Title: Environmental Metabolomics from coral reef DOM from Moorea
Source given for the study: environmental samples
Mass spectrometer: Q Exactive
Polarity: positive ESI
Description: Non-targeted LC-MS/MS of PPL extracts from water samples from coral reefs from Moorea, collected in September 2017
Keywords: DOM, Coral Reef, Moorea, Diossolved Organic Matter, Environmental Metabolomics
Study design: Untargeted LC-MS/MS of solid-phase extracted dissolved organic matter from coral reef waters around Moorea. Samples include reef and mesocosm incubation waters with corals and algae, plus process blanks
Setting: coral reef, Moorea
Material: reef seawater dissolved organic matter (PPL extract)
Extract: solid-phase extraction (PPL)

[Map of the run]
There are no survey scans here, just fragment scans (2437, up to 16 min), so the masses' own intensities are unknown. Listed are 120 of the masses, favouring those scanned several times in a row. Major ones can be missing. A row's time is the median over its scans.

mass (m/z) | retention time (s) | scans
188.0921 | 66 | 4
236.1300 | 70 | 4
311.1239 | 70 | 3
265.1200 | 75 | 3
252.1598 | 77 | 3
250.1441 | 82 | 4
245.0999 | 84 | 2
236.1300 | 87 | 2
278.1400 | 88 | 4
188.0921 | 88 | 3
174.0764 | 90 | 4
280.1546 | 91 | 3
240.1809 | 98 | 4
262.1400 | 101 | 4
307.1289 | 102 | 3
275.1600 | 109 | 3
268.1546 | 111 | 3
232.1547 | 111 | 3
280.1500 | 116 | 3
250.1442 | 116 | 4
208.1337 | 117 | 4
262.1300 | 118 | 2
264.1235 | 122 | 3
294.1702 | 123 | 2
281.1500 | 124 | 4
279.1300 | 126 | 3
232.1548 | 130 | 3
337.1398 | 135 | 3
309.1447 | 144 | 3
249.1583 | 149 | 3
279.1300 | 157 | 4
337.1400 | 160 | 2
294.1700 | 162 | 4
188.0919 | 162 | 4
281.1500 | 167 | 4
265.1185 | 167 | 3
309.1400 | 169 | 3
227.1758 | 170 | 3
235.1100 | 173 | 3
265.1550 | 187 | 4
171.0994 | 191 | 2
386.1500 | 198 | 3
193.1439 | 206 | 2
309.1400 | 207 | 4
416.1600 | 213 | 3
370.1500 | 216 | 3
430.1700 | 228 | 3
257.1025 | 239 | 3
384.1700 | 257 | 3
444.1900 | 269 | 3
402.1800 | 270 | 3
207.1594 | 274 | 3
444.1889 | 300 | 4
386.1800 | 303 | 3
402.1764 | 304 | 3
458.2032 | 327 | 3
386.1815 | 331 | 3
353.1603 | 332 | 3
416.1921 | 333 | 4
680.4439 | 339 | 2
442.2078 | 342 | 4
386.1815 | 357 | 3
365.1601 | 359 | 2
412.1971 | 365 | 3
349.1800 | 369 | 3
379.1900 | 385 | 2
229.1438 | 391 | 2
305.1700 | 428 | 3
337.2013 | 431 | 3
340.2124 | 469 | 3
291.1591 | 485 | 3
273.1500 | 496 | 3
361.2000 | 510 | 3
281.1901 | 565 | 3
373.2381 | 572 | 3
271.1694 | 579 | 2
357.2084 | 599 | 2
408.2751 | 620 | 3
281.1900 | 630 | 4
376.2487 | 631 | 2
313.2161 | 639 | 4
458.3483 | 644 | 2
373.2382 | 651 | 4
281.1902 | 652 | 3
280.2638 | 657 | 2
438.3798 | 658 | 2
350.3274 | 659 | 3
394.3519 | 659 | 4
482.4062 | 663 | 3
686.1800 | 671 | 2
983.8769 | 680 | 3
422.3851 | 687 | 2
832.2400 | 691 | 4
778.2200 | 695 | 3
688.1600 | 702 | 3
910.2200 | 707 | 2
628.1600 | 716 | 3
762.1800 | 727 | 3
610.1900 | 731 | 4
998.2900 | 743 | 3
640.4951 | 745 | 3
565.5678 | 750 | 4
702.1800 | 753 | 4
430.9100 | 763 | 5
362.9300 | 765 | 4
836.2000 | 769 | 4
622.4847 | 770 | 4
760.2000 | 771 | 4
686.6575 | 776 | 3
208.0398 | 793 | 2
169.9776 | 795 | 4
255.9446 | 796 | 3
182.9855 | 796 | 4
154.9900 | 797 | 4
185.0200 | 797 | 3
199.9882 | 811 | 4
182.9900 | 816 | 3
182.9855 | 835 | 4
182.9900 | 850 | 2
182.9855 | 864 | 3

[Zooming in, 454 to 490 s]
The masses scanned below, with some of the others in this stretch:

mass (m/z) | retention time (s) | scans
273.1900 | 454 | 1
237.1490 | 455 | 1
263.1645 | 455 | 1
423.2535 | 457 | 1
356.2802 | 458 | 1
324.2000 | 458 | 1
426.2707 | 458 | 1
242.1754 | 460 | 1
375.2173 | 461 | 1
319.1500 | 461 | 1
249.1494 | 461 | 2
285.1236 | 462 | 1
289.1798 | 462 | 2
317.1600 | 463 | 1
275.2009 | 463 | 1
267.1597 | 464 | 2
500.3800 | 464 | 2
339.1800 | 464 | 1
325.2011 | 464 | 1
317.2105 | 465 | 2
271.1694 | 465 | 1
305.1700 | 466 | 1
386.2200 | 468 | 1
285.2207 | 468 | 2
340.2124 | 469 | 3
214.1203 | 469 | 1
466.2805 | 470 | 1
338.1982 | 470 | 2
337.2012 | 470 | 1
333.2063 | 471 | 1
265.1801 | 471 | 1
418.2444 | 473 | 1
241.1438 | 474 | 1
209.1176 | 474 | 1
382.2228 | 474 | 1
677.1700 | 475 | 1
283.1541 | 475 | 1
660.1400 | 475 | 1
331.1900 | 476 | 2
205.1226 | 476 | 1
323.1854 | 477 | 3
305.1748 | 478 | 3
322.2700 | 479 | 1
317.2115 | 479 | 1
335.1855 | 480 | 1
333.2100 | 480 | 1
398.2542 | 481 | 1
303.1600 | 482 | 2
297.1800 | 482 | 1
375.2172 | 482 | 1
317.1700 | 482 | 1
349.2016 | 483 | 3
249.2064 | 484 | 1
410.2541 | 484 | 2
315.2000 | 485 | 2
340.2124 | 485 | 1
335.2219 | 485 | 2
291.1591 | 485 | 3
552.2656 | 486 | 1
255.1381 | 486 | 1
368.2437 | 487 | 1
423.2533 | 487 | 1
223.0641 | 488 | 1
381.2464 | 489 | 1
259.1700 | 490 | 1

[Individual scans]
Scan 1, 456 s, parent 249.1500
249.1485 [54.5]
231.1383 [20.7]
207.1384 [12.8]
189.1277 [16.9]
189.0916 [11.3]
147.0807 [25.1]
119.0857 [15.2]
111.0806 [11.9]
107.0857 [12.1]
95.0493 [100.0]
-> C15H21O3+; most likely C15H20O3 as [M+H]+. No structure assigned.
Peak assignments:
  249.1485 precursor
  231.1383 C15H19O2+ loss of H2O
  207.1384 C13H19O2+ loss of C2H2O
  189.1277 C13H17O+ loss of C2H4O2
  189.0916 C12H13O2+ loss of C3H8O
  147.0807 C10H11O+
  119.0857 C9H11+
  111.0806 C7H11O+
  107.0857 C8H11+
  95.0493 C6H7O+

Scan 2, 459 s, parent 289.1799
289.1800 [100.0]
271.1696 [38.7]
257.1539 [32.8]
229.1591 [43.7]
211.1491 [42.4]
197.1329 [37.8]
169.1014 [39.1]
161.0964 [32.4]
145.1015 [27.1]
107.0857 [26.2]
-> The ion is C18H25O3+.
Peak assignments:
  289.1800 precursor
  271.1696 C18H23O2+ loss of H2O
  257.1539 C17H21O2+ loss of CH4O
  229.1591 C16H21O+ loss of C2H4O2
  211.1491 C16H19+ loss of C2H6O3
  197.1329 C15H17+ loss of C3H8O3
  169.1014 C13H13+
  161.0964 C11H13O+
  107.0857 C8H11+

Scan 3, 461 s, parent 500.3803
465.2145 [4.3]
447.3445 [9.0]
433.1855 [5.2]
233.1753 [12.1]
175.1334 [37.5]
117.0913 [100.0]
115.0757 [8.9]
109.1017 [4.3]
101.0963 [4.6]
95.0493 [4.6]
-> [M+NH4]+ of C24H50O9; probably PPG (8), CC(O)COC(C)COC(C)COC(C)COC(C)COC(C)COC(C)COC(C)CO or a near isomer. Class: Organooxygen compounds.
Possible structures for C24H50O9 [M+NH4]+ (probability):
  21% PPG (8), CC(O)COC(C)COC(C)COC(C)COC(C)COC(C)COC(C)COC(C)CO
  79% something else
Peak assignments:
  233.1753 C12H25O4+
  175.1334 C9H19O3+
  117.0913 C6H13O2+
  115.0757 C6H11O2+
  109.1017 C8H13+
  101.0963 C6H13O+
  95.0493 C6H7O+

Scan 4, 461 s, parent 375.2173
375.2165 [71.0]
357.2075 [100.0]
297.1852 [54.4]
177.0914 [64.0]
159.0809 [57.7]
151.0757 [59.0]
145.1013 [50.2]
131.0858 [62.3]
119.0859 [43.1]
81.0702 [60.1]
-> The ion is C22H31O5+.
Peak assignments:
  375.2165 precursor
  357.2075 C22H29O4+ loss of H2O
  297.1852 C20H25O2+ loss of C2H6O3
  177.0914 C11H13O2+
  159.0809 C11H11O+
  151.0757 C9H11O2+
  131.0858 C10H11+
  119.0859 C9H11+
  81.0702 C6H9+

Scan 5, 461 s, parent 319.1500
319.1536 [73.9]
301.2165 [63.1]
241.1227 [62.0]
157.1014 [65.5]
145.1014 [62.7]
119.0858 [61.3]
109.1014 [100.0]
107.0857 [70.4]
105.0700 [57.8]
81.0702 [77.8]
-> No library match. Ranked ion formulas (unconfirmed): C19H21F2O2+, score 0.29; C13H23N2O7+, score 0.09. Low-mass fragments fit 157.1014 C12H13+, 119.0858 C9H11+, 109.1014 C8H13+, 107.0857 C8H11+, 105.0700 C8H9+, 81.0702 C6H9+.

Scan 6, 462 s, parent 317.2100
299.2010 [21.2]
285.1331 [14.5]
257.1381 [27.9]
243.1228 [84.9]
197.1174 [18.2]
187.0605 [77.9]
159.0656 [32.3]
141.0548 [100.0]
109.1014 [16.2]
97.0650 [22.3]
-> The ion is C20H29O3+.

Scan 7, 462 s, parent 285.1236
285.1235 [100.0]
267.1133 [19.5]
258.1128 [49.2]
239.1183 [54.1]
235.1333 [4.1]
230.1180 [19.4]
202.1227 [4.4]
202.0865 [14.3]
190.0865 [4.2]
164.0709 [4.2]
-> C16H17N2O3+; most likely C16H16N2O3 as [M+H]+. No structure assigned.
Peak assignments:
  285.1235 precursor
  267.1133 C16H15N2O2+ loss of H2O
  258.1128 C15H16NO3+ loss of HCN
  239.1183 C15H15N2O+ loss of CH2O2
  230.1180 C14H16NO2+ loss of C2HNO
  202.1227 C13H16NO+ loss of C3HNO2
  202.0865 C12H12NO2+ loss of C4H5NO
  190.0865 C11H12NO2+ loss of C5H5NO
  164.0709 C9H10NO2+

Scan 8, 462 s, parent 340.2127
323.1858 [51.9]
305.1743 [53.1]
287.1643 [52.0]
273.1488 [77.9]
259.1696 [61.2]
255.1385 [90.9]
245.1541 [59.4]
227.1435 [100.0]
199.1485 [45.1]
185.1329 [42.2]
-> C18H30NO5+; most likely C18H26O5 as [M+NH4]+. No structure assigned.
Peak assignments:
  323.1858 C18H27O5+ loss of NH3
  305.1743 C18H25O4+ loss of H2O + NH3
  287.1643 C18H23O3+ loss of 2 H2O + NH3
  273.1488 C17H21O3+
  259.1696 C17H23O2+
  255.1385 C17H19O2+
  245.1541 C16H21O2+
  227.1435 C16H19O+
  199.1485 C15H19+
  185.1329 C14H17+

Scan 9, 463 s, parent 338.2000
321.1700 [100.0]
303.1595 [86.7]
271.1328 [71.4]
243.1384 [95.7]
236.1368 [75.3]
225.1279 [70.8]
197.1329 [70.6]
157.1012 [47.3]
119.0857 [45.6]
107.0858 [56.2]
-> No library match. Formula: undetermined. Low-mass fragments fit 157.1012 C12H13+, 119.0857 C9H11+, 107.0858 C8H11+.

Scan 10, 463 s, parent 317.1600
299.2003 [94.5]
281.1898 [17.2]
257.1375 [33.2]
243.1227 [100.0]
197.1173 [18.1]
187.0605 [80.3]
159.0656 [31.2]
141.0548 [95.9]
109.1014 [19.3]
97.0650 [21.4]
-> C15H25O7+; most likely C15H24O7 as [M+H]+. No structure assigned. A better scan would help confirm this.
Peak assignments:
  243.1227 C12H19O5+ loss of C3H6O2
  197.1173 C11H17O3+
  187.0605 C8H11O5+
  159.0656 C7H11O4+
  141.0548 C7H9O3+
  109.1014 C8H13+
  97.0650 C6H9O+

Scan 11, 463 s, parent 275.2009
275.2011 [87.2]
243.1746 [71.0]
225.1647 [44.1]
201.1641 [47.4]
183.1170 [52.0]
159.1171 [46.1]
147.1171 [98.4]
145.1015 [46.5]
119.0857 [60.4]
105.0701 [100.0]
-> The ion is C18H27O2+.
Peak assignments:
  275.2011 precursor
  243.1746 C17H23O+ loss of CH4O
  225.1647 C17H21+
  201.1641 C15H21+ loss of C3H6O2
  159.1171 C12H15+
  147.1171 C11H15+
  119.0857 C9H11+
  105.0701 C8H9+

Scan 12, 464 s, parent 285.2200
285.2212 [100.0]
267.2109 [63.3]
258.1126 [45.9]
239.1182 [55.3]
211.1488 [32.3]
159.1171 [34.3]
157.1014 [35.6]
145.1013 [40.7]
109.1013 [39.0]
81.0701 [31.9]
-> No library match. Formula: undetermined. Low-mass fragments fit 159.1171 C12H15+, 157.1014 C12H13+, 109.1013 C8H13+, 81.0701 C6H9+.

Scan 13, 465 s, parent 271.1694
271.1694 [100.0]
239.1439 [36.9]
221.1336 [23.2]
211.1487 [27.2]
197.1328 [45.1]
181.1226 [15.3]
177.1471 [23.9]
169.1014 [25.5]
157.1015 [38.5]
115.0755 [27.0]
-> The ion is C18H23O2+.
Peak assignments:
  271.1694 precursor
  239.1439 C17H19O+ loss of CH4O
  221.1336 C17H17+
  211.1487 C16H19+ loss of C2H4O2
  197.1328 C15H17+ loss of C3H6O2
  181.1226 C11H17O2+ loss of C7H6
  169.1014 C13H13+
  157.1015 C12H13+
  115.0755 C6H11O2+

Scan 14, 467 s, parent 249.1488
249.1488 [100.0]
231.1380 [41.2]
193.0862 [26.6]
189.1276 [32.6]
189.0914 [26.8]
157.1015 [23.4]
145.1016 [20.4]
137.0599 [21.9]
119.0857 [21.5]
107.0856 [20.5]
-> The ion is C15H21O3+.
Peak assignments:
  249.1488 precursor
  231.1380 C15H19O2+ loss of H2O
  193.0862 C11H13O3+ loss of C4H8
  189.1276 C13H17O+ loss of C2H4O2
  189.0914 C12H13O2+ loss of C3H8O
  157.1015 C12H13+ loss of C3H8O3
  137.0599 C8H9O2+
  119.0857 C9H11+
  107.0856 C8H11+

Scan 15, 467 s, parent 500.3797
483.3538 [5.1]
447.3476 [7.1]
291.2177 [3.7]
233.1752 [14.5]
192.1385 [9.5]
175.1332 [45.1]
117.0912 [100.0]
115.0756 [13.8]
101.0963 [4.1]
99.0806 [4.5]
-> [M+NH4]+ of C24H50O9, probably PPG (8), CC(O)COC(C)COC(C)COC(C)COC(C)COC(C)COC(C)COC(C)CO.
Possible structures for C24H50O9 [M+NH4]+ (probability):
  76% PPG (8), CC(O)COC(C)COC(C)COC(C)COC(C)COC(C)COC(C)COC(C)CO
  5% OCCCOCCCOCCCOCCCOCCCOCCCOCCCOCCCO
  4% CC(O)COC(C)COC(C)COC(C)COCC(C)OCC(C)OCC(C)OCC(C)O
  15% something else
Peak assignments:
  483.3538 C24H51O9+ loss of NH3
  233.1752 C12H25O4+
  192.1385 C12H18NO+
  175.1332 C9H19O3+
  117.0912 C6H13O2+
  115.0756 C6H11O2+
  101.0963 C6H13O+
  99.0806 C6H11O+

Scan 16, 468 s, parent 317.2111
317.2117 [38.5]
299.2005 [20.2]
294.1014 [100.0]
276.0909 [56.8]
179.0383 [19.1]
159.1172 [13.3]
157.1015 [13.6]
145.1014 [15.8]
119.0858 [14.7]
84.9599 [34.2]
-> The ion is C20H29O3+.

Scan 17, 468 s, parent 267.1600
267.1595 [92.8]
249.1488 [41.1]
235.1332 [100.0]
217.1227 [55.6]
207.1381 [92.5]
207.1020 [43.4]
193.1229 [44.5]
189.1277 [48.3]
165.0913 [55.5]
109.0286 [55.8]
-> The ion is C15H23O4+.
Peak assignments:
  267.1595 precursor
  249.1488 C15H21O3+ loss of H2O
  235.1332 C14H19O3+ loss of CH4O
  217.1227 C14H17O2+
  207.1381 C13H19O2+ loss of C2H4O2
  207.1020 C12H15O3+ loss of C3H8O
  193.1229 C12H17O2+ loss of C3H6O2
  189.1277 C13H17O+ loss of C2H6O3
  165.0913 C10H13O2+
  109.0286 C6H5O2+

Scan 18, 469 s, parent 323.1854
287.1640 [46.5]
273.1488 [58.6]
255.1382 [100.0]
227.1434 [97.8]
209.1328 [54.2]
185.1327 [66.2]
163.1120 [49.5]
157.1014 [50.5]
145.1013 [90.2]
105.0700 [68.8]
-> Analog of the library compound (COC(=O)C1=CC(O)C23OC1CC2(C)CCC(C(C)C)O3); mass difference +26.0157, +C2H2. 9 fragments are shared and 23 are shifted. Likely C18H26O5, observed as [M+H]+. The formula is firmer than the structure.
Peak assignments:
  287.1640 C18H23O3+ loss of 2 H2O
  273.1488 C17H21O3+
  255.1382 C17H19O2+
  227.1434 C16H19O+
  209.1328 C16H17+
  185.1327 C14H17+
  157.1014 C12H13+
  105.0700 C8H9+

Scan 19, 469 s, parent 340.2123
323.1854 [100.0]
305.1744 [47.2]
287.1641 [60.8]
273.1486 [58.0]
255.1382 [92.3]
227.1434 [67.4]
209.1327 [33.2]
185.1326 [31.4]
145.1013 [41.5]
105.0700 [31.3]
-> C18H30NO5+; most likely C18H26O5 as [M+NH4]+. No structure assigned.
Peak assignments:
  323.1854 C18H27O5+ loss of NH3
  305.1744 C18H25O4+ loss of H2O + NH3
  287.1641 C18H23O3+ loss of 2 H2O + NH3
  273.1486 C17H21O3+
  255.1382 C17H19O2+
  227.1434 C16H19O+
  209.1327 C16H17+
  185.1326 C14H17+
  105.0700 C8H9+

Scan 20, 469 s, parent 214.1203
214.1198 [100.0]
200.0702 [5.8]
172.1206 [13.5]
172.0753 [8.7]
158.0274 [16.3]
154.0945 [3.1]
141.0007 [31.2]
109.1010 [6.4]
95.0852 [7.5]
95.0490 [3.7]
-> Ion formula probably C12H17NNaO+. Another ion of the same compound would help confirm this.

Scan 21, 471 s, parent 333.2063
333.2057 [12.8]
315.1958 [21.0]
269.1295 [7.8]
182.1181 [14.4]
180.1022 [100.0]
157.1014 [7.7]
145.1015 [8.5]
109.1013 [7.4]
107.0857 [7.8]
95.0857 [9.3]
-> The ion is C20H29O4+. Some main peaks are unassigned, so the spectrum may be mixed.

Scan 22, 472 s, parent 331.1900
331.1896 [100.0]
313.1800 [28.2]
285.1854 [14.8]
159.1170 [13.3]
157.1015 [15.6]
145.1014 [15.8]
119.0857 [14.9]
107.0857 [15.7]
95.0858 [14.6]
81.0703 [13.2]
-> The ion is C20H27O4+.
Peak assignments:
  331.1896 precursor
  313.1800 C20H25O3+ loss of H2O
  285.1854 C19H25O2+ loss of CH2O2
  159.1170 C12H15+
  157.1015 C12H13+
  119.0857 C9H11+
  107.0857 C8H11+
  95.0858 C7H11+
  81.0703 C6H9+

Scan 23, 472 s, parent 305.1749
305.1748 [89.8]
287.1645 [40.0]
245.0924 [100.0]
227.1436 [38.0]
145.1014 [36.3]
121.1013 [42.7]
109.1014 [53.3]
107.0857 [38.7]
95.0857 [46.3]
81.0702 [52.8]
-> The ion is C18H25O4+.
Possible structures for C18H24O4 [M+H]+ (probability):
  50% C=C1CCC(C2CC(=O)OC2=O)C(=O)CCC2C1CC2(C)C
  50% something else
Peak assignments:
  305.1748 precursor
  287.1645 C18H23O3+ loss of H2O
  227.1436 C16H19O+ loss of C2H6O3
  121.1013 C9H13+
  109.1014 C8H13+
  107.0857 C8H11+
  95.0857 C7H11+
  81.0702 C6H9+

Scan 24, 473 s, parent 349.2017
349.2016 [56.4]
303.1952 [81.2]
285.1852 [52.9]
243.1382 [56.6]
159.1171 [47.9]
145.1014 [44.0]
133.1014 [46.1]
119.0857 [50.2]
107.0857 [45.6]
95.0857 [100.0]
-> The ion is C20H29O5+.
Peak assignments:
  349.2016 precursor
  303.1952 C19H27O3+ loss of CH2O2
  285.1852 C19H25O2+ loss of CH2O2 + H2O
  243.1382 C16H19O2+
  159.1171 C12H15+
  133.1014 C10H13+
  119.0857 C9H11+
  107.0857 C8H11+
  95.0857 C7H11+

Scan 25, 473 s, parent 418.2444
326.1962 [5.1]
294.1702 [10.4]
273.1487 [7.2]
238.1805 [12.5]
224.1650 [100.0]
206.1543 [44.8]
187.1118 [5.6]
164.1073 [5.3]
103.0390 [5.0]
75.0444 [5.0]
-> Ion formula probably C20H36NO8+.
Peak assignments:
  326.1962 C17H28NO5+ loss of C3H8O3
  273.1487 C17H21O3+
  238.1805 C14H24NO2+
  224.1650 C13H22NO2+
  206.1543 C13H20NO+
  187.1118 C13H15O+
  164.1073 C10H14NO+
  103.0390 C4H7O3+
  75.0444 C3H7O2+

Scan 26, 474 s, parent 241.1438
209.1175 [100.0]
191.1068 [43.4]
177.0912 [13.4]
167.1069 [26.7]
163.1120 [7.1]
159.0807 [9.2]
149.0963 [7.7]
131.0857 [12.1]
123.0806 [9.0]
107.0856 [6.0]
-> C13H21O4+; most likely C13H20O4 as [M+H]+. No structure assigned.
Peak assignments:
  209.1175 C12H17O3+ loss of CH4O
  191.1068 C12H15O2+
  177.0912 C11H13O2+
  167.1069 C10H15O2+ loss of C3H6O2
  163.1120 C11H15O+ loss of C2H6O3
  159.0807 C11H11O+
  149.0963 C10H13O+ loss of C3H8O3
  131.0857 C10H11+
  123.0806 C8H11O+
  107.0856 C8H11+

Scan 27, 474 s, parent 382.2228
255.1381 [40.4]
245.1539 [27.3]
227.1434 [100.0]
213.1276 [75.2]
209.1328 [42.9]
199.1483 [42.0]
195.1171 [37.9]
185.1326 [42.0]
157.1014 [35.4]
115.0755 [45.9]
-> C20H32NO6+; most likely C20H28O6 as [M+NH4]+. No structure assigned.
Peak assignments:
  255.1381 C17H19O2+
  245.1539 C16H21O2+
  209.1328 C16H17+
  199.1483 C15H19+
  195.1171 C15H15+
  185.1326 C14H17+
  157.1014 C12H13+
  115.0755 C6H11O2+

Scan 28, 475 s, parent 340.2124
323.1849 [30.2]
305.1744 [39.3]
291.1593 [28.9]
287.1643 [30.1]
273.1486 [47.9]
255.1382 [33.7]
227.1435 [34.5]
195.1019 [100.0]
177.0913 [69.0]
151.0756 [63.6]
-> The ion is C18H30NO5+.
Peak assignments:
  323.1849 C18H27O5+ loss of NH3
  305.1744 C18H25O4+ loss of H2O + NH3
  291.1593 C17H23O4+
  287.1643 C18H23O3+ loss of 2 H2O + NH3
  273.1486 C17H21O3+
  255.1382 C17H19O2+
  227.1435 C16H19O+
  195.1019 C11H15O3+
  177.0913 C11H13O2+
  151.0756 C9H11O2+

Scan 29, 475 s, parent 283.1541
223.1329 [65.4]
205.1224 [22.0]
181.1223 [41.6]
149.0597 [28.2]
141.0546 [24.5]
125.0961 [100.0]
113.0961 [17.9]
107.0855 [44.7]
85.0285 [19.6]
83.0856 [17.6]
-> C15H23O5+; most likely C15H22O5 as [M+H]+. No structure assigned.
Peak assignments:
  223.1329 C13H19O3+ loss of C2H4O2
  205.1224 C13H17O2+ loss of C2H6O3
  181.1223 C11H17O2+
  149.0597 C9H9O2+
  141.0546 C7H9O3+
  125.0961 C8H13O+
  113.0961 C7H13O+
  107.0855 C8H11+
  85.0285 C4H5O2+
  83.0856 C6H11+

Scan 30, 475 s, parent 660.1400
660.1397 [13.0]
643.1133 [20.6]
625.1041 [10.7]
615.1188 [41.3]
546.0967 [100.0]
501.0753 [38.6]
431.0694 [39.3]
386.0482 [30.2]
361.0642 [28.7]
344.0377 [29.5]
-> Formula only (level 4): ion C29H20F2N9O8+; adduct uncertain.
Peak assignments:
  660.1397 precursor
  643.1133 C29H17F2N8O8+ loss of NH3
  625.1041 C29H15F2N8O7+ loss of H2O + NH3
  615.1188 C28H17F2N8O7+ loss of CH3NO

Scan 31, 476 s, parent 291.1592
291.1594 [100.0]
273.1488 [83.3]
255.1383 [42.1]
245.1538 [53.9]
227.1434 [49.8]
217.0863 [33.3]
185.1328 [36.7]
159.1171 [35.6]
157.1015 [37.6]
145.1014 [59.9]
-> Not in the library, but it fragments like Damsin (C=C1C(=O)OC2C1CCC(C)C1CCC(=O)C12C) offset by +42.0106 = +C2H2O. 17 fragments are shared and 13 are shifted. That gives C17H22O4 ([M+H]+). The formula is firmer than the structure.
Peak assignments:
  291.1594 precursor
  273.1488 C17H21O3+ loss of H2O
  255.1383 C17H19O2+ loss of 2 H2O
  245.1538 C16H21O2+ loss of CH2O2
  227.1434 C16H19O+ loss of CH2O2 + H2O
  217.0863 C13H13O3+ loss of C4H10O
  185.1328 C14H17+
  159.1171 C12H15+
  157.1015 C12H13+

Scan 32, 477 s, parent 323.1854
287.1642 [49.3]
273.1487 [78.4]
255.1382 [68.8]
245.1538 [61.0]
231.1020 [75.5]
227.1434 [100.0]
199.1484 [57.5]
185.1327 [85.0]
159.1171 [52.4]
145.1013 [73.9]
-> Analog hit: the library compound | COC(=O)C1=CC(O)C23OC1CC2(C)CCC(C(C)C)O3 | [M+H]+ | delta +26.0157 | +C2H2. 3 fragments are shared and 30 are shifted. That gives C18H26O5 ([M+H]+). Treat the relationship as a lead only.
Peak assignments:
  287.1642 C18H23O3+ loss of 2 H2O
  273.1487 C17H21O3+
  255.1382 C17H19O2+
  245.1538 C16H21O2+ loss of C2H6O3
  227.1434 C16H19O+
  199.1484 C15H19+
  185.1327 C14H17+
  159.1171 C12H15+

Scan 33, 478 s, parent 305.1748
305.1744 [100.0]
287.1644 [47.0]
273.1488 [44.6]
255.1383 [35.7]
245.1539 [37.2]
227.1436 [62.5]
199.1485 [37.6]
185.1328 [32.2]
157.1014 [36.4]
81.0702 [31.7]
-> The ion is C18H25O4+.
Peak assignments:
  305.1744 precursor
  287.1644 C18H23O3+ loss of H2O
  273.1488 C17H21O3+ loss of CH4O
  255.1383 C17H19O2+
  245.1539 C16H21O2+ loss of C2H4O2
  227.1436 C16H19O+ loss of C2H6O3
  199.1485 C15H19+
  185.1328 C14H17+
  157.1014 C12H13+
  81.0702 C6H9+

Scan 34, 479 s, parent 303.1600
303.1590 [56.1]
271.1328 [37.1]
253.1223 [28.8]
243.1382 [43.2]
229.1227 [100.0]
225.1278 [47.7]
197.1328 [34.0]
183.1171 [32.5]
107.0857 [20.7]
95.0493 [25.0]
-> The ion is C18H23O4+.
Peak assignments:
  303.1590 precursor
  271.1328 C17H19O3+ loss of CH4O
  253.1223 C17H17O2+
  243.1382 C16H19O2+ loss of C2H4O2
  229.1227 C15H17O2+ loss of C3H6O2
  225.1278 C16H17O+ loss of C2H6O3
  197.1328 C15H17+
  183.1171 C14H15+
  107.0857 C8H11+
  95.0493 C6H7O+

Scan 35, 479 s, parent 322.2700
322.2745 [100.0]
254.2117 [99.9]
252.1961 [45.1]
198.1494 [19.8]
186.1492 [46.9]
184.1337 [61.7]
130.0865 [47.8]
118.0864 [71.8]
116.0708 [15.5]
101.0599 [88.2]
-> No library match. Formula: undetermined. Low-mass fragments fit 130.0865 C6H12NO2+, 118.0864 C5H12NO2+, 116.0708 C5H10NO2+, 101.0599 C5H9O2+.

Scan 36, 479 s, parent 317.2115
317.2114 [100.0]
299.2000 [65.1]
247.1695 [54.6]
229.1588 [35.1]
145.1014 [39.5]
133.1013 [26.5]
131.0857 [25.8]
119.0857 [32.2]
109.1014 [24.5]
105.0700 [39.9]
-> The ion is C20H29O3+.
Peak assignments:
  317.2114 precursor
  247.1695 C16H23O2+ loss of C4H6O
  229.1588 C16H21O+ loss of C4H8O2
  133.1013 C10H13+
  131.0857 C10H11+
  119.0857 C9H11+
  109.1014 C8H13+
  105.0700 C8H9+

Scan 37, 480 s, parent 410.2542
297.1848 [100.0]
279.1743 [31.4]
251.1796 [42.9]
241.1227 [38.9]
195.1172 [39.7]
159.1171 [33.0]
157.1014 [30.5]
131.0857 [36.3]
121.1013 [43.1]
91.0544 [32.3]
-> C22H36NO6+; most likely C22H32O6 as [M+NH4]+. No structure assigned.
Peak assignments:
  297.1848 C20H25O2+
  279.1743 C20H23O+
  251.1796 C19H23+
  195.1172 C15H15+
  159.1171 C12H15+
  157.1014 C12H13+
  131.0857 C10H11+
  121.1013 C9H13+
  91.0544 C7H7+

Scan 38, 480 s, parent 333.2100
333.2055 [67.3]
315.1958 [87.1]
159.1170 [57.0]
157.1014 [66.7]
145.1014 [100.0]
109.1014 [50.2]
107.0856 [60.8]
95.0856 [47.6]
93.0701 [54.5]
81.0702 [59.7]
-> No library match. Formula: undetermined. Low-mass fragments fit 159.1170 C12H15+, 157.1014 C12H13+, 109.1014 C8H13+, 107.0856 C8H11+, 95.0856 C7H11+, 93.0701 C7H9+, 81.0702 C6H9+.

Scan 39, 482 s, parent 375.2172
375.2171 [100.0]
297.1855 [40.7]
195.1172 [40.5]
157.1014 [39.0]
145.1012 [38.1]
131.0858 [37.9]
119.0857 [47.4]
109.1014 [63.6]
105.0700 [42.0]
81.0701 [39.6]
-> The ion is C22H31O5+.
Peak assignments:
  375.2171 precursor
  297.1855 C20H25O2+ loss of C2H6O3
  195.1172 C15H15+
  157.1014 C12H13+
  131.0858 C10H11+
  119.0857 C9H11+
  109.1014 C8H13+
  105.0700 C8H9+
  81.0701 C6H9+

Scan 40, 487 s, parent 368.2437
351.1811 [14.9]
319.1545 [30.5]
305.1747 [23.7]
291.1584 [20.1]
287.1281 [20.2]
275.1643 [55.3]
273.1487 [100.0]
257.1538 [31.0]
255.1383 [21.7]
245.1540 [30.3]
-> C20H34NO5+; most likely C20H30O5 as [M+NH4]+. No structure assigned.
Peak assignments:
  305.1747 C18H25O4+
  275.1643 C17H23O3+
  273.1487 C17H21O3+
  257.1538 C17H21O2+
  255.1383 C17H19O2+

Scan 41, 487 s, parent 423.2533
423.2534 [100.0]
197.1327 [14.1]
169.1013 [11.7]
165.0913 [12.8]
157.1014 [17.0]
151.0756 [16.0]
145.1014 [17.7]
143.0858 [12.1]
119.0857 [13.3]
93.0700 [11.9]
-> The ion is C27H35O4+.
Peak assignments:
  423.2534 precursor
  197.1327 C15H17+
  169.1013 C13H13+
  165.0913 C10H13O2+
  157.1014 C12H13+
  151.0756 C9H11O2+
  143.0858 C11H11+
  119.0857 C9H11+
  93.0700 C7H9+

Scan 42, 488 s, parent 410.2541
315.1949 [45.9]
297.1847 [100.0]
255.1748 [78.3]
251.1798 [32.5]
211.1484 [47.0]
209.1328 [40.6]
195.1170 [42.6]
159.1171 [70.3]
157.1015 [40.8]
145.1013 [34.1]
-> C22H36NO6+; most likely C22H32O6 as [M+NH4]+. No structure assigned.
Peak assignments:
  315.1949 C20H27O3+
  297.1847 C20H25O2+
  251.1798 C19H23+
  211.1484 C16H19+
  209.1328 C16H17+
  195.1170 C15H15+
  159.1171 C12H15+
  157.1015 C12H13+

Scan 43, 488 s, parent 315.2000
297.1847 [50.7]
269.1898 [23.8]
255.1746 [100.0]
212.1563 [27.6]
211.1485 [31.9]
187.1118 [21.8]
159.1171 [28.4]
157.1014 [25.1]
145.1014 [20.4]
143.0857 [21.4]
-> Reads as calcium adduct ion (CaC16H34NCl+).

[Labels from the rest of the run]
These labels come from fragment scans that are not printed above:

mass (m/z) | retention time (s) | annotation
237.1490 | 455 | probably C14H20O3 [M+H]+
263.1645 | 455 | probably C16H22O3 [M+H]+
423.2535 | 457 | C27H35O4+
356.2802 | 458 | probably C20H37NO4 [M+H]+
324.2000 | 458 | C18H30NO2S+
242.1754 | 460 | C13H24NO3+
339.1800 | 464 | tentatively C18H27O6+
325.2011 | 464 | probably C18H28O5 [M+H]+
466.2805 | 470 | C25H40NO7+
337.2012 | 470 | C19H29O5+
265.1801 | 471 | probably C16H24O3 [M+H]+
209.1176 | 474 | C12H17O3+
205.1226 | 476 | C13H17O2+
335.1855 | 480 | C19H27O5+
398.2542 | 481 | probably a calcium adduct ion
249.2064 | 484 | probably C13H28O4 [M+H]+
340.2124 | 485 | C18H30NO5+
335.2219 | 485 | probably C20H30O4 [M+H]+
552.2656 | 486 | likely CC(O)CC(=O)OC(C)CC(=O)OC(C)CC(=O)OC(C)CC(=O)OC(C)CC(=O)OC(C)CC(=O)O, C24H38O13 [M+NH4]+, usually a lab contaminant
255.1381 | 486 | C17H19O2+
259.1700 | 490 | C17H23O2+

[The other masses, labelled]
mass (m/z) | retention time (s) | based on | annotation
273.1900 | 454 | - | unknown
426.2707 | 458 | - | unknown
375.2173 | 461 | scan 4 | C22H31O5+
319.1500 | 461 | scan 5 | unknown
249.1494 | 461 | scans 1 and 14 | probably C15H20O3 [M+H]+
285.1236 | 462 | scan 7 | probably C16H16N2O3 [M+H]+
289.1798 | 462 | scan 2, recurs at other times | C18H25O3+ (perhaps background, or a peak's tail)
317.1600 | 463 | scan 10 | probably C15H24O7 [M+H]+
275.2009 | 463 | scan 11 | C18H27O2+
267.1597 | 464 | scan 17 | C15H23O4+
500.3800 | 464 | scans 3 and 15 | likely PPG (8) or an isomer, C24H50O9 [M+NH4]+, usually a lab contaminant
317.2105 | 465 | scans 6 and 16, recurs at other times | probably C20H29O3+ (perhaps background, or a peak's tail)
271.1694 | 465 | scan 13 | C18H23O2+
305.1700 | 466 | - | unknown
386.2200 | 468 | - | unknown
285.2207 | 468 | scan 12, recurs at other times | unknown (perhaps background, or a peak's tail)
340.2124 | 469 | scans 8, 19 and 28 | probably C18H26O5 [M+NH4]+
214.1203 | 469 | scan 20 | tentatively C12H17NNaO+
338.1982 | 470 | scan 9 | unknown
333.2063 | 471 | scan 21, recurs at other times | probably C20H29O4+ (the spectrum may be mixed) (perhaps background, or a peak's tail)
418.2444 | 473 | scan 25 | tentatively C20H36NO8+
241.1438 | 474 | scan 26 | probably C13H20O4 [M+H]+
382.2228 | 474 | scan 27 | probably C20H28O6 [M+NH4]+
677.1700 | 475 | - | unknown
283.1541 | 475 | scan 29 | probably C15H22O5 [M+H]+
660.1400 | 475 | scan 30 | C29H20F2N9O8+
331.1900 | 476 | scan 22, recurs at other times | C20H27O4+ (perhaps background, or a peak's tail)
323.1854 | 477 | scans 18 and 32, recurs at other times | probably C18H26O5 [M+H]+ (perhaps background, or a peak's tail)
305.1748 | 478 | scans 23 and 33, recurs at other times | C18H25O4+ (perhaps background, or a peak's tail)
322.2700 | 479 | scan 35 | unknown
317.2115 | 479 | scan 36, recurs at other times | C20H29O3+ (perhaps background, or a peak's tail)
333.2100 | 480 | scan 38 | unknown
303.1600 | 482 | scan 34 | C18H23O4+
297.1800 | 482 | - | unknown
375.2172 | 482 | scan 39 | C22H31O5+
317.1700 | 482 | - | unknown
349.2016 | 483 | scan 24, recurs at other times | C20H29O5+ (perhaps background, or a peak's tail)
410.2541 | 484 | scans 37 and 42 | probably C22H32O6 [M+NH4]+
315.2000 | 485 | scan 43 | probably a calcium adduct ion
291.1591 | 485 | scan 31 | probably C17H22O4 [M+H]+
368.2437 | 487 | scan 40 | probably C20H30O5 [M+NH4]+
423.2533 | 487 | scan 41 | C27H35O4+
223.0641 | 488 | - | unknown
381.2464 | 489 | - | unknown